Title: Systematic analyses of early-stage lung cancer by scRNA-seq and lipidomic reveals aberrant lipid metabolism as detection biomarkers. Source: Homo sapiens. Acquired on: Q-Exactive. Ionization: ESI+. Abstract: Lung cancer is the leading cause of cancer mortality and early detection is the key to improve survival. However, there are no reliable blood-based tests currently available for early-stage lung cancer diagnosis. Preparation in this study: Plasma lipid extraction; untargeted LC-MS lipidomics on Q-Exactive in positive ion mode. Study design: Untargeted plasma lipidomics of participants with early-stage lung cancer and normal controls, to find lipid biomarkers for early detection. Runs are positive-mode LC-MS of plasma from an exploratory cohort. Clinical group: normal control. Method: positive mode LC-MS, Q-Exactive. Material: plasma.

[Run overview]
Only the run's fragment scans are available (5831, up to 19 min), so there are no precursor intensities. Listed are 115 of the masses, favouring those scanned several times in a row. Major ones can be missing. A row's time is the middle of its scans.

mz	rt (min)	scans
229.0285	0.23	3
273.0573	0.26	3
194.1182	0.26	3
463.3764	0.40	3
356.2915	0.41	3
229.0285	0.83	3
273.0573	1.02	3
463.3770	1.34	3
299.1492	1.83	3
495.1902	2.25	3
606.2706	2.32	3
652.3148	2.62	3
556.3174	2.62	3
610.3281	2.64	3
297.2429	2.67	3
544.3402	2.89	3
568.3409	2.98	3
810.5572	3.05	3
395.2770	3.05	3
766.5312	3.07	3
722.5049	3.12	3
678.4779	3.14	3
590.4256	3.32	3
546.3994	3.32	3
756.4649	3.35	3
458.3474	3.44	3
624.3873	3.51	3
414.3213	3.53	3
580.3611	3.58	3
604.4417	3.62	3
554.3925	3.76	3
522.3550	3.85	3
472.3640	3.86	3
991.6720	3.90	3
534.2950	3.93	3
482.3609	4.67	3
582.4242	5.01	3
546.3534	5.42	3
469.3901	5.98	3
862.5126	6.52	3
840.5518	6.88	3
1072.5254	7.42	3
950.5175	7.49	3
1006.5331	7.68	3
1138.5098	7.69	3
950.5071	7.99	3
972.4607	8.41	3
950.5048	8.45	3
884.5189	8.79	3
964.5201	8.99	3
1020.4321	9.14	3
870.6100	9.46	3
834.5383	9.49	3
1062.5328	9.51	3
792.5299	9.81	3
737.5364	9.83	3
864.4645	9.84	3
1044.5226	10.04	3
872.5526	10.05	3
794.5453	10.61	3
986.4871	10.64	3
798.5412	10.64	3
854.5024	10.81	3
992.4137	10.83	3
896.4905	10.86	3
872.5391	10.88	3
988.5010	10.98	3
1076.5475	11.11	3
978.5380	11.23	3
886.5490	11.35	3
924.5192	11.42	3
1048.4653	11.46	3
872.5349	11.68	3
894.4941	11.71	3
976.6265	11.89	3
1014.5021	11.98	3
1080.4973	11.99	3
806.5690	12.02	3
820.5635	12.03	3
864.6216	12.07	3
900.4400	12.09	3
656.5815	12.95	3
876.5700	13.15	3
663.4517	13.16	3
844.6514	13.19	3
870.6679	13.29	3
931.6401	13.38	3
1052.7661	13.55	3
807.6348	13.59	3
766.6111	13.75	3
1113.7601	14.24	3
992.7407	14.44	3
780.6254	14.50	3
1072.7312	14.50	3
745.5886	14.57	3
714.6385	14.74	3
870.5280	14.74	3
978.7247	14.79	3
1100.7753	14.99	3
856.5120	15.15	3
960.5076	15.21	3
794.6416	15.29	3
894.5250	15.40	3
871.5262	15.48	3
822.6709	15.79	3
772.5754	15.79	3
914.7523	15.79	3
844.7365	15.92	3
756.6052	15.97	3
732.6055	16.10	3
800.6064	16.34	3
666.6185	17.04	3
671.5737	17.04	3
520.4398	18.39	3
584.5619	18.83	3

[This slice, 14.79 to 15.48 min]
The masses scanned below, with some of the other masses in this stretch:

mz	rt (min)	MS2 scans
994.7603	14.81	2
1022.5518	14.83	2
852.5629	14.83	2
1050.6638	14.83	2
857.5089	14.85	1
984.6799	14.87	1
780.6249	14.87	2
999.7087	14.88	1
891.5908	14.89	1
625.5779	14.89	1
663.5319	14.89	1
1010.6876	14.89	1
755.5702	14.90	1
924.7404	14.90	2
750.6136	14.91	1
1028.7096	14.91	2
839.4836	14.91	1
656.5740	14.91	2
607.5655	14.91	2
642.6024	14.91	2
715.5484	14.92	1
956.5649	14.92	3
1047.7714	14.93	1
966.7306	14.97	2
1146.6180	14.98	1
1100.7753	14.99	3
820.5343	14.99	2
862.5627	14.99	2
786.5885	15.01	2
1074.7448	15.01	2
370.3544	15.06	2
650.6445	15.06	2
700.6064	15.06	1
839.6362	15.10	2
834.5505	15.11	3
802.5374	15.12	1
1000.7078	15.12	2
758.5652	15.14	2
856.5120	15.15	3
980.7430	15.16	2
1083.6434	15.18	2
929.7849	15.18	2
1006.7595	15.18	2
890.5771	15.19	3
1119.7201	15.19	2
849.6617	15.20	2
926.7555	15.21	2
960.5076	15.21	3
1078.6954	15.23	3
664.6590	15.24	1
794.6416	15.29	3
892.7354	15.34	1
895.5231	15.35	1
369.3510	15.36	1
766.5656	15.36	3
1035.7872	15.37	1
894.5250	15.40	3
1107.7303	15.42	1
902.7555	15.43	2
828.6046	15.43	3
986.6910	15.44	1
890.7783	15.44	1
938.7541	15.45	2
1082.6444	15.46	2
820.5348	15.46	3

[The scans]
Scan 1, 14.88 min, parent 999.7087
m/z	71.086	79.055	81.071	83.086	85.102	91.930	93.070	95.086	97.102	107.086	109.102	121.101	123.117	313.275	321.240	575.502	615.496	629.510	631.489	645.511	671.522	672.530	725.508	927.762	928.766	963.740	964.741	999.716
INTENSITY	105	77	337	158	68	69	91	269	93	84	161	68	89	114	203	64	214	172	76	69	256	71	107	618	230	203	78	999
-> Losses from the precursor: HCl to 963.740. By mass alone: 123.117 C9H15+, 121.101 C9H13+, 109.102 C8H13+, 107.086 C8H11+, 97.102 C7H13+, 95.086 C7H11+, 93.070 C7H9+, 85.102 C6H13+, 83.086 C6H11+, 81.071 C6H9+, 79.055 C6H7+, 71.086 C5H11+.

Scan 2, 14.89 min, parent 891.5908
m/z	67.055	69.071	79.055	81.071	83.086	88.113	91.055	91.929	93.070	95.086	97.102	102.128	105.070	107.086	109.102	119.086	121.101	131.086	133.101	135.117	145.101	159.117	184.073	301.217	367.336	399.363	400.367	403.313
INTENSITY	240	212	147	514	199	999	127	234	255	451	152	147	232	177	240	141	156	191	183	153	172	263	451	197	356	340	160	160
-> By mass alone: 159.117 C12H15+, 145.101 C11H13+, 135.117 C10H15+, 133.101 C10H13+, 131.086 C10H11+, 121.101 C9H13+, 119.086 C9H11+, 109.102 C8H13+, 107.086 C8H11+, 105.070 C8H9+, 102.128 C6H16N+, 97.102 C7H13+, 95.086 C7H11+, 93.070 C7H9+, 91.055 C7H7+, 88.113 C5H14N+, 83.086 C6H11+, 81.071 C6H9+, 79.055 C6H7+, 69.071 C5H9+, 67.055 C5H7+.

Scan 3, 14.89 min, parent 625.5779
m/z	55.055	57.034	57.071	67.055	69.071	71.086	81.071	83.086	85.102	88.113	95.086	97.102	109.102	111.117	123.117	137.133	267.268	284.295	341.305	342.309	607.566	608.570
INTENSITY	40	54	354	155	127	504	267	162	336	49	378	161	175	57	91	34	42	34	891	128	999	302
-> Level 3: C39H76O5 | [M+H]+ | DG 18:0_18:0 or isomer. Belongs to diacylglycerol.
Peaks:
  55.055: C4H7+
  57.071: C4H9+
  67.055: C5H7+
  69.071: C5H9+
  71.086: C5H11+
  81.071: C6H9+
  83.086: C6H11+
  85.102: C6H13+
  95.086: C7H11+
  97.102: C7H13+
  109.102: C8H13+
  111.117: C8H15+
  123.117: C9H15+
  137.133: C10H17+
  267.268: C18H35O+
  341.305: C21H41O3+
  607.566: C39H75O4+ (H2O lost)

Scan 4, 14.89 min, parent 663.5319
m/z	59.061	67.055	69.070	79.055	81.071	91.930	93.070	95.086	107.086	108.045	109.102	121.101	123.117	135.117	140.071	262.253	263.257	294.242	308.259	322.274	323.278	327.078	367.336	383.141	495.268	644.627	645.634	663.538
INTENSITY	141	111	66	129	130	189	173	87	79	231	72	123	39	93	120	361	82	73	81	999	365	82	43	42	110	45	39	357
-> Elutes with scan 3, and the two masses fit one molecule, C39H76O5, as [M+H]+ there and [M+K]+ here. From this scan alone: By mass alone: 135.117 C10H15+, 121.101 C9H13+, 109.102 C8H13+, 107.086 C8H11+, 95.086 C7H11+, 93.070 C7H9+, 81.071 C6H9+, 79.055 C6H7+, 69.070 C5H9+, 67.055 C5H7+, 59.061 C2H7N2+.

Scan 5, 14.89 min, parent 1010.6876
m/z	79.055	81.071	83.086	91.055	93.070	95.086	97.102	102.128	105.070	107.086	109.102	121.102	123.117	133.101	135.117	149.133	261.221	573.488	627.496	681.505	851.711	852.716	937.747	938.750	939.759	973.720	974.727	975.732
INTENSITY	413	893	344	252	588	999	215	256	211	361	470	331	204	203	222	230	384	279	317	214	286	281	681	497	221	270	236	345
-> By mass alone: 149.133 C11H17+, 135.117 C10H15+, 133.101 C10H13+, 123.117 C9H15+, 121.102 C9H13+, 109.102 C8H13+, 107.086 C8H11+, 105.070 C8H9+, 102.128 C6H16N+, 97.102 C7H13+, 95.086 C7H11+, 93.070 C7H9+, 91.055 C7H7+, 83.086 C6H11+, 81.071 C6H9+, 79.055 C6H7+. Commonly read as 91.055 (benzyl or tropylium), though other structures fit.

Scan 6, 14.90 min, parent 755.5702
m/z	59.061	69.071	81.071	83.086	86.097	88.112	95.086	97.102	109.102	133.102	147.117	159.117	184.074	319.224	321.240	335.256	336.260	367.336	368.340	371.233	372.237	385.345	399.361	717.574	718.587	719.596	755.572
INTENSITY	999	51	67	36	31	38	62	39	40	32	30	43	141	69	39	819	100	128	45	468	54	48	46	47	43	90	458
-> By mass alone: 95.086 C7H11+, 81.071 C6H9+, 69.071 C5H9+, 59.061 C2H7N2+. Ranked ion formulas (unconfirmed): C42H80N2O7P+, score 0.21.

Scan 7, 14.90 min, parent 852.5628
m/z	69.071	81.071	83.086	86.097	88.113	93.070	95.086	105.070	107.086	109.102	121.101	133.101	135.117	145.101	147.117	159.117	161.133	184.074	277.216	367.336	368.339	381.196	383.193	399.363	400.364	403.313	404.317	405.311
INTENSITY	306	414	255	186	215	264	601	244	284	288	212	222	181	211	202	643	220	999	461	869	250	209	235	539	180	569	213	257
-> By mass alone: 161.133 C12H17+, 159.117 C12H15+, 147.117 C11H15+, 145.101 C11H13+, 135.117 C10H15+, 133.101 C10H13+, 121.101 C9H13+, 109.102 C8H13+, 107.086 C8H11+, 105.070 C8H9+, 95.086 C7H11+, 93.070 C7H9+, 88.113 C5H14N+, 86.097 C5H12N+, 83.086 C6H11+, 81.071 C6H9+, 69.071 C5H9+.

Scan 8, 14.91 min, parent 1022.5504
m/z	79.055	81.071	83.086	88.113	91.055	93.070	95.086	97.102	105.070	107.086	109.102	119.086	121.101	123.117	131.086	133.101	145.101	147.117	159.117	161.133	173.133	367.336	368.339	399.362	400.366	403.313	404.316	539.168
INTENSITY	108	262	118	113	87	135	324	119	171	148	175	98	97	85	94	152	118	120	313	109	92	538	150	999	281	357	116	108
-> By mass alone: 161.133 C12H17+, 159.117 C12H15+, 145.101 C11H13+, 133.101 C10H13+, 131.086 C10H11+, 123.117 C9H15+, 121.101 C9H13+, 119.086 C9H11+, 109.102 C8H13+, 107.086 C8H11+, 105.070 C8H9+, 97.102 C7H13+, 95.086 C7H11+, 93.070 C7H9+, 91.055 C7H7+, 88.113 C5H14N+, 83.086 C6H11+, 81.071 C6H9+, 79.055 C6H7+.

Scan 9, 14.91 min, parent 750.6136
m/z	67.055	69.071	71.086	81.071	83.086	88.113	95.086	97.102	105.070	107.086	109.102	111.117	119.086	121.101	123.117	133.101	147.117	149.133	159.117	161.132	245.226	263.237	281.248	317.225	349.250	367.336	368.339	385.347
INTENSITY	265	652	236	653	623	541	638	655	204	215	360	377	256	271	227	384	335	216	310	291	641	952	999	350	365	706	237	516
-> By mass alone: 149.133 C11H17+, 147.117 C11H15+, 133.101 C10H13+, 123.117 C9H15+, 121.101 C9H13+, 119.086 C9H11+, 111.117 C8H15+, 109.102 C8H13+, 107.086 C8H11+, 105.070 C8H9+, 97.102 C7H13+, 95.086 C7H11+, 88.113 C5H14N+, 83.086 C6H11+, 81.071 C6H9+, 71.086 C5H11+, 69.071 C5H9+, 67.055 C5H7+. Ranked ion formulas (unconfirmed): C45H85NO5P+, score 0.17.

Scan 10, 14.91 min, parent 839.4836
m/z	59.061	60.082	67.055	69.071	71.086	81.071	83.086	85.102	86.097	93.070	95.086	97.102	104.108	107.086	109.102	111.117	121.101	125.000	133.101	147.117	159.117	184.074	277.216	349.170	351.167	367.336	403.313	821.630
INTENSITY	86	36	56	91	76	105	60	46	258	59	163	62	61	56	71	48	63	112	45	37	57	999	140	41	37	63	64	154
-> By mass alone: 121.101 C9H13+, 109.102 C8H13+, 107.086 C8H11+, 104.108 C5H14NO+, 97.102 C7H13+, 95.086 C7H11+, 93.070 C7H9+, 86.097 C5H12N+, 83.086 C6H11+, 81.071 C6H9+, 71.086 C5H11+, 69.071 C5H9+, 67.055 C5H7+, 59.061 C2H7N2+.

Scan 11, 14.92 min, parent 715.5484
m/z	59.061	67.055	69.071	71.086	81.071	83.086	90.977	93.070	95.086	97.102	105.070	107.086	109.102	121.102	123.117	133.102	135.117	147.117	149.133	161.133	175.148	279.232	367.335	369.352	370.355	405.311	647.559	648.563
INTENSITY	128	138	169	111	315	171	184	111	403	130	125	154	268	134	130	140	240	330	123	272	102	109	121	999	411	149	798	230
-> By mass alone: 161.133 C12H17+, 149.133 C11H17+, 147.117 C11H15+, 135.117 C10H15+, 133.102 C10H13+, 123.117 C9H15+, 121.102 C9H13+, 109.102 C8H13+, 107.086 C8H11+, 105.070 C8H9+, 97.102 C7H13+, 95.086 C7H11+, 93.070 C7H9+, 83.086 C6H11+, 81.071 C6H9+, 71.086 C5H11+, 69.071 C5H9+, 67.055 C5H7+, 59.061 C2H7N2+. Ranked ion formulas (unconfirmed): C39H75N2O9+, score 0.11.

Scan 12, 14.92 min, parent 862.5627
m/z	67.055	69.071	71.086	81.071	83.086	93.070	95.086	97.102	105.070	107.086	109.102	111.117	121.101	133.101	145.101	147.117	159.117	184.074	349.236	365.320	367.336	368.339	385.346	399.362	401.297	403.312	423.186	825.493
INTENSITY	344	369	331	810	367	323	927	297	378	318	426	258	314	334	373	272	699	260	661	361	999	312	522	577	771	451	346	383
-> By mass alone: 159.117 C12H15+, 145.101 C11H13+, 133.101 C10H13+, 121.101 C9H13+, 111.117 C8H15+, 109.102 C8H13+, 107.086 C8H11+, 105.070 C8H9+, 97.102 C7H13+, 95.086 C7H11+, 93.070 C7H9+, 83.086 C6H11+, 81.071 C6H9+, 71.086 C5H11+, 69.071 C5H9+, 67.055 C5H7+.

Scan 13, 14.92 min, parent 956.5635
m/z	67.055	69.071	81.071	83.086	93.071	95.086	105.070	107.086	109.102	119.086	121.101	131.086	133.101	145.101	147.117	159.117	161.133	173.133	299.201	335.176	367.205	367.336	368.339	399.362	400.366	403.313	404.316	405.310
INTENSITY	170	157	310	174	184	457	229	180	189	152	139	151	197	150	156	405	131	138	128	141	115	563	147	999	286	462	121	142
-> By mass alone: 145.101 C11H13+, 133.101 C10H13+, 131.086 C10H11+, 121.101 C9H13+, 119.086 C9H11+, 109.102 C8H13+, 107.086 C8H11+, 105.070 C8H9+, 95.086 C7H11+, 93.071 C7H9+, 83.086 C6H11+, 81.071 C6H9+, 69.071 C5H9+, 67.055 C5H7+.

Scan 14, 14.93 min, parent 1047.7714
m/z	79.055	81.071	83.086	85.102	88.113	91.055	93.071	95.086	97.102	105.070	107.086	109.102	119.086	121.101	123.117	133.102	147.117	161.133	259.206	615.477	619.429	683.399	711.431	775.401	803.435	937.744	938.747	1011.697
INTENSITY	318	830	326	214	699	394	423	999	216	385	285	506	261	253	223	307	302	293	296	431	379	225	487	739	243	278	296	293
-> By mass alone: 161.133 C12H17+, 147.117 C11H15+, 133.102 C10H13+, 123.117 C9H15+, 121.101 C9H13+, 119.086 C9H11+, 109.102 C8H13+, 107.086 C8H11+, 105.070 C8H9+, 97.102 C7H13+, 95.086 C7H11+, 93.071 C7H9+, 91.055 C7H7+, 88.113 C5H14N+, 85.102 C6H13+, 83.086 C6H11+, 81.071 C6H9+, 79.055 C6H7+. Commonly read as 91.055 (benzyl or tropylium), though other structures fit.

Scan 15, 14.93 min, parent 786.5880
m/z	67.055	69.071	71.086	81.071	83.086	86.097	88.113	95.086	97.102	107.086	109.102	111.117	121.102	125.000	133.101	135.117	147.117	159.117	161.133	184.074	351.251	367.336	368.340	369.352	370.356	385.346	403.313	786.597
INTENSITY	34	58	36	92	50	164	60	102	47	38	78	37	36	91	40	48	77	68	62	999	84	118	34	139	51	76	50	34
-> By mass alone: 159.117 C12H15+, 147.117 C11H15+, 109.102 C8H13+, 95.086 C7H11+, 88.113 C5H14N+, 86.097 C5H12N+, 83.086 C6H11+, 81.071 C6H9+, 69.071 C5H9+.

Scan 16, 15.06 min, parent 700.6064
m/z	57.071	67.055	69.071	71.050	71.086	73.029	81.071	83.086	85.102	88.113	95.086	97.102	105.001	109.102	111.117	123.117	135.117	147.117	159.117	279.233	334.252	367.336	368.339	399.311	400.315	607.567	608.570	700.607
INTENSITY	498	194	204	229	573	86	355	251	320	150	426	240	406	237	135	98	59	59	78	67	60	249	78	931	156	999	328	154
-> Best ion formula, uncertain: C41H82NO7+.
Peaks:
  57.071: C4H9+
  67.055: C5H7+
  69.071: C5H9+
  71.050: C4H7O+
  71.086: C5H11+
  73.029: C3H5O2+
  81.071: C6H9+
  83.086: C6H11+
  85.102: C6H13+
  95.086: C7H11+
  97.102: C7H13+
  109.102: C8H13+
  111.117: C8H15+
  123.117: C9H15+
  135.117: C10H15+
  147.117: C11H15+
  159.117: C12H15+
  279.233: C18H31O2+
  367.336: C27H43+
  399.311: C23H43O5+
  607.567: C39H75O4+ (C2H7NO3 lost)
  700.607: precursor

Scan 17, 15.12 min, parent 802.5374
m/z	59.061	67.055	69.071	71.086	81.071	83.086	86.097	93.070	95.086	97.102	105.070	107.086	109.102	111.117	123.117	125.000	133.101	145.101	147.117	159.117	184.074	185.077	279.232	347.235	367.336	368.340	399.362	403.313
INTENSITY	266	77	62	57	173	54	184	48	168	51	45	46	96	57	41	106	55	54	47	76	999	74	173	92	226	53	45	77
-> Level 3: PC 38:8 | C46H76NO8P | [M+H]+.
Peaks:
  67.055: C5H7+
  69.071: C5H9+
  71.086: C5H11+
  81.071: C6H9+
  83.086: C6H11+
  86.097: C5H12N+
  93.070: C7H9+
  95.086: C7H11+
  97.102: C7H13+
  105.070: C8H9+
  107.086: C8H11+
  109.102: C8H13+
  111.117: C8H15+
  123.117: C9H15+
  125.000: C2H6O4P+
  133.101: C10H13+
  145.101: C11H13+
  147.117: C11H15+
  159.117: C12H15+
  279.232: C18H31O2+
  347.235: C18H36O4P+
  367.336: C27H43+
  399.362: C28H47O+

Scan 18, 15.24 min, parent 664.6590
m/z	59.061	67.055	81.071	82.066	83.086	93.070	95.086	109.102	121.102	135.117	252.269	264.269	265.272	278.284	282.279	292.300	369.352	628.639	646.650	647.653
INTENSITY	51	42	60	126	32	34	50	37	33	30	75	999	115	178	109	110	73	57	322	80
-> Lipid: Cer 18:1;O2/25:0 (C43H85NO3, [M+H]+).
Peaks:
  67.055: C5H7+
  81.071: C6H9+
  82.066: C5H8N+
  95.086: C7H11+
  252.269: C17H34N+
  264.269: C18H34N+
  278.284: C19H36N+
  282.279: C18H36NO+
  292.300: C20H38N+
  628.639: C43H82NO+ (2 H2O lost)
  646.650: C43H84NO2+ (H2O lost)

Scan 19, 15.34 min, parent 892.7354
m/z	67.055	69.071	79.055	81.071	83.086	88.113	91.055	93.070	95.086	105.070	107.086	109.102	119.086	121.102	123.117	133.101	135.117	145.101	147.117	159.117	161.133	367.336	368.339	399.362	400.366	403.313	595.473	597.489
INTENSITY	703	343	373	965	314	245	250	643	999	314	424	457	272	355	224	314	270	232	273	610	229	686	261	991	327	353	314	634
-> Composition C57H98NO6+; not identified further. Likely class: Glycerolipids.
Peaks:
  67.055: C5H7+
  69.071: C5H9+
  79.055: C6H7+
  81.071: C6H9+
  83.086: C6H11+
  91.055: C7H7+
  93.070: C7H9+
  95.086: C7H11+
  105.070: C8H9+
  107.086: C8H11+
  109.102: C8H13+
  119.086: C9H11+
  121.102: C9H13+
  123.117: C9H15+
  133.101: C10H13+
  135.117: C10H15+
  145.101: C11H13+
  147.117: C11H15+
  159.117: C12H15+
  161.133: C12H17+
  367.336: C27H43+
  399.362: C28H47O+
  403.313: C25H41NO3+•
  595.473: C39H63O4+
  597.489: C39H65O4+

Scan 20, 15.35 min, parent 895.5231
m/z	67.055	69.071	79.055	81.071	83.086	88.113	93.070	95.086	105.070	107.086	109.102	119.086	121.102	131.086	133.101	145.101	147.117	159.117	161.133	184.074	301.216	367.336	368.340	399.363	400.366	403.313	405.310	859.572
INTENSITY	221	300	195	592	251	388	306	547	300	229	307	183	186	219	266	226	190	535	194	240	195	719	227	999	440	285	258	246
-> By mass alone: 161.133 C12H17+, 159.117 C12H15+, 147.117 C11H15+, 145.101 C11H13+, 133.101 C10H13+, 131.086 C10H11+, 121.102 C9H13+, 119.086 C9H11+, 109.102 C8H13+, 107.086 C8H11+, 105.070 C8H9+, 95.086 C7H11+, 93.070 C7H9+, 88.113 C5H14N+, 83.086 C6H11+, 81.071 C6H9+, 79.055 C6H7+, 69.071 C5H9+, 67.055 C5H7+.

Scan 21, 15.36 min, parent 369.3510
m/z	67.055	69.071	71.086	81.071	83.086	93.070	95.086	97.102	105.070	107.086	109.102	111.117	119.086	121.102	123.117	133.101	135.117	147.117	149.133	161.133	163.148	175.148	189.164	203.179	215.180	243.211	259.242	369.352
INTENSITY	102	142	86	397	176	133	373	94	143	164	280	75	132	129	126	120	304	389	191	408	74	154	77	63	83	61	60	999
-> Composition C27H45+; not identified further. Likely class: Steroids and steroid derivatives.
Peaks:
  67.055: C5H7+
  69.071: C5H9+
  71.086: C5H11+
  81.071: C6H9+
  83.086: C6H11+
  93.070: C7H9+
  95.086: C7H11+
  97.102: C7H13+
  105.070: C8H9+
  107.086: C8H11+
  109.102: C8H13+
  111.117: C8H15+
  119.086: C9H11+
  121.102: C9H13+
  123.117: C9H15+
  133.101: C10H13+
  135.117: C10H15+
  147.117: C11H15+
  149.133: C11H17+
  161.133: C12H17+
  163.148: C12H19+
  175.148: C13H19+ (C14H26 lost)
  189.164: C14H21+ (C13H24 lost)
  203.179: C15H23+ (C12H22 lost)
  215.180: C16H23+ (C11H22 lost)
  243.211: C18H27+ (C9H18 lost)
  259.242: C19H31+ (C8H14 lost)
  369.352: precursor

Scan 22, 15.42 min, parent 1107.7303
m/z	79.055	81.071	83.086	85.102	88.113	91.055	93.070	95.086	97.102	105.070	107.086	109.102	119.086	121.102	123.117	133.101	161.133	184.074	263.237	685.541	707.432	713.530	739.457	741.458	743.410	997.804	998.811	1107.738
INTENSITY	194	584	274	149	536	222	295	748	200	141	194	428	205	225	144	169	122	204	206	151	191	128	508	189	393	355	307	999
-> By mass alone: 161.133 C12H17+, 133.101 C10H13+, 123.117 C9H15+, 121.102 C9H13+, 119.086 C9H11+, 109.102 C8H13+, 107.086 C8H11+, 105.070 C8H9+, 97.102 C7H13+, 95.086 C7H11+, 93.070 C7H9+, 91.055 C7H7+, 88.113 C5H14N+, 85.102 C6H13+, 83.086 C6H11+, 81.071 C6H9+, 79.055 C6H7+. Commonly read as 91.055 (benzyl or tropylium), though other structures fit.

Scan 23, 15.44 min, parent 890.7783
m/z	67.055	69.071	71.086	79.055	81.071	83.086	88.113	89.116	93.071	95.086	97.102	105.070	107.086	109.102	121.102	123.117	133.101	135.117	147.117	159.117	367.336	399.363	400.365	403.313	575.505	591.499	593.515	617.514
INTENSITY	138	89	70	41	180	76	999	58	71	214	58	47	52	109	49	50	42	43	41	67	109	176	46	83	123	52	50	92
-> Composition C55H104NO7+; not identified further.
Peaks:
  67.055: C5H7+
  69.071: C5H9+
  71.086: C5H11+
  79.055: C6H7+
  81.071: C6H9+
  83.086: C6H11+
  93.071: C7H9+
  95.086: C7H11+
  97.102: C7H13+
  105.070: C8H9+
  107.086: C8H11+
  109.102: C8H13+
  121.102: C9H13+
  123.117: C9H15+
  133.101: C10H13+
  135.117: C10H15+
  147.117: C11H15+
  159.117: C12H15+
  367.336: C27H43+
  399.363: C28H47O+
  575.505: C37H67O4+
  591.499: C37H67O5+
  593.515: C37H69O5+
  617.514: C39H69O5+

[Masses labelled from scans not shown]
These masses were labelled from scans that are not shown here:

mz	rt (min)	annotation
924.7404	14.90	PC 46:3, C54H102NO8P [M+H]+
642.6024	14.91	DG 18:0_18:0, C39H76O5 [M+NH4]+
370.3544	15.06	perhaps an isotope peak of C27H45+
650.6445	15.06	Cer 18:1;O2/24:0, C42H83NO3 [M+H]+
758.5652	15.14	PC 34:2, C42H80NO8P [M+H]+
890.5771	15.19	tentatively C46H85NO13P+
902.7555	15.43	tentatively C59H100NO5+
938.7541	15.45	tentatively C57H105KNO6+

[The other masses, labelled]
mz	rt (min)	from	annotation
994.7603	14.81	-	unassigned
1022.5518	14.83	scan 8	unassigned
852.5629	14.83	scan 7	unassigned
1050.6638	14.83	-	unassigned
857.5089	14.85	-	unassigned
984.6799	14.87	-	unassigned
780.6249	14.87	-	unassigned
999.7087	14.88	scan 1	unassigned
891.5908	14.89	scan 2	unassigned
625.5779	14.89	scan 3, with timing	probably [M+H]+ of the molecule that gives 642.6024 (DG 18:0_18:0)
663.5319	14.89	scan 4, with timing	probably [M+K]+ of the molecule that gives 642.6024 (DG 18:0_18:0)
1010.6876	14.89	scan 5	unassigned
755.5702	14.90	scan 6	unassigned
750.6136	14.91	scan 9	unassigned
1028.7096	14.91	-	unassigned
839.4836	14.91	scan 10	unassigned
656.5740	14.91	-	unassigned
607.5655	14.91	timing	probably [M+H-H2O]+ of the molecule that gives 642.6024 (DG 18:0_18:0)
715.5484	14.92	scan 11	unassigned
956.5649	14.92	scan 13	unassigned
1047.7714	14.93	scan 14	unassigned
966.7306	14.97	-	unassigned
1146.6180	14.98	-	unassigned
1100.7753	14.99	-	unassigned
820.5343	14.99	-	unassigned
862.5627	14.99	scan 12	unassigned
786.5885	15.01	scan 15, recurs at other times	unassigned (perhaps background, or a peak's tail)
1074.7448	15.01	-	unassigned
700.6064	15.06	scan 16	tentatively C41H82NO7+
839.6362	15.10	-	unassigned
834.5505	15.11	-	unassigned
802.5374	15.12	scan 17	PC 38:8, C46H76NO8P [M+H]+
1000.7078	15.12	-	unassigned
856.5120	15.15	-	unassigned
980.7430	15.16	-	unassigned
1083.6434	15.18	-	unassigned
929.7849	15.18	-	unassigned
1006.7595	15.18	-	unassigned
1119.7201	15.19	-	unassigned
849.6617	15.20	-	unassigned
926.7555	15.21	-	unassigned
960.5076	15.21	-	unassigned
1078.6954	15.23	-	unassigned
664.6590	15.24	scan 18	Cer 18:1;O2/25:0, C43H85NO3 [M+H]+
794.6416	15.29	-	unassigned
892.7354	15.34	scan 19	C57H98NO6+
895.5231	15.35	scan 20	unassigned
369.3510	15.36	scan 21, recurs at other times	C27H45+ (perhaps background, or a peak's tail)
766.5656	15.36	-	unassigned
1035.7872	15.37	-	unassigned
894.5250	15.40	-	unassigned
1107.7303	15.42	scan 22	unassigned
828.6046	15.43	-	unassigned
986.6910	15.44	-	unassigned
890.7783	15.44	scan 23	C55H104NO7+
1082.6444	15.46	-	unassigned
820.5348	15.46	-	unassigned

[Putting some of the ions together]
- At 14.91 min, 4 masses probably come from one molecule, DG 18:0_18:0 (C39H76O5): 642.6024 [M+NH4]+, 625.5779 [M+H]+, 663.5319 [M+K]+ and 607.5655 [M+H-H2O]+.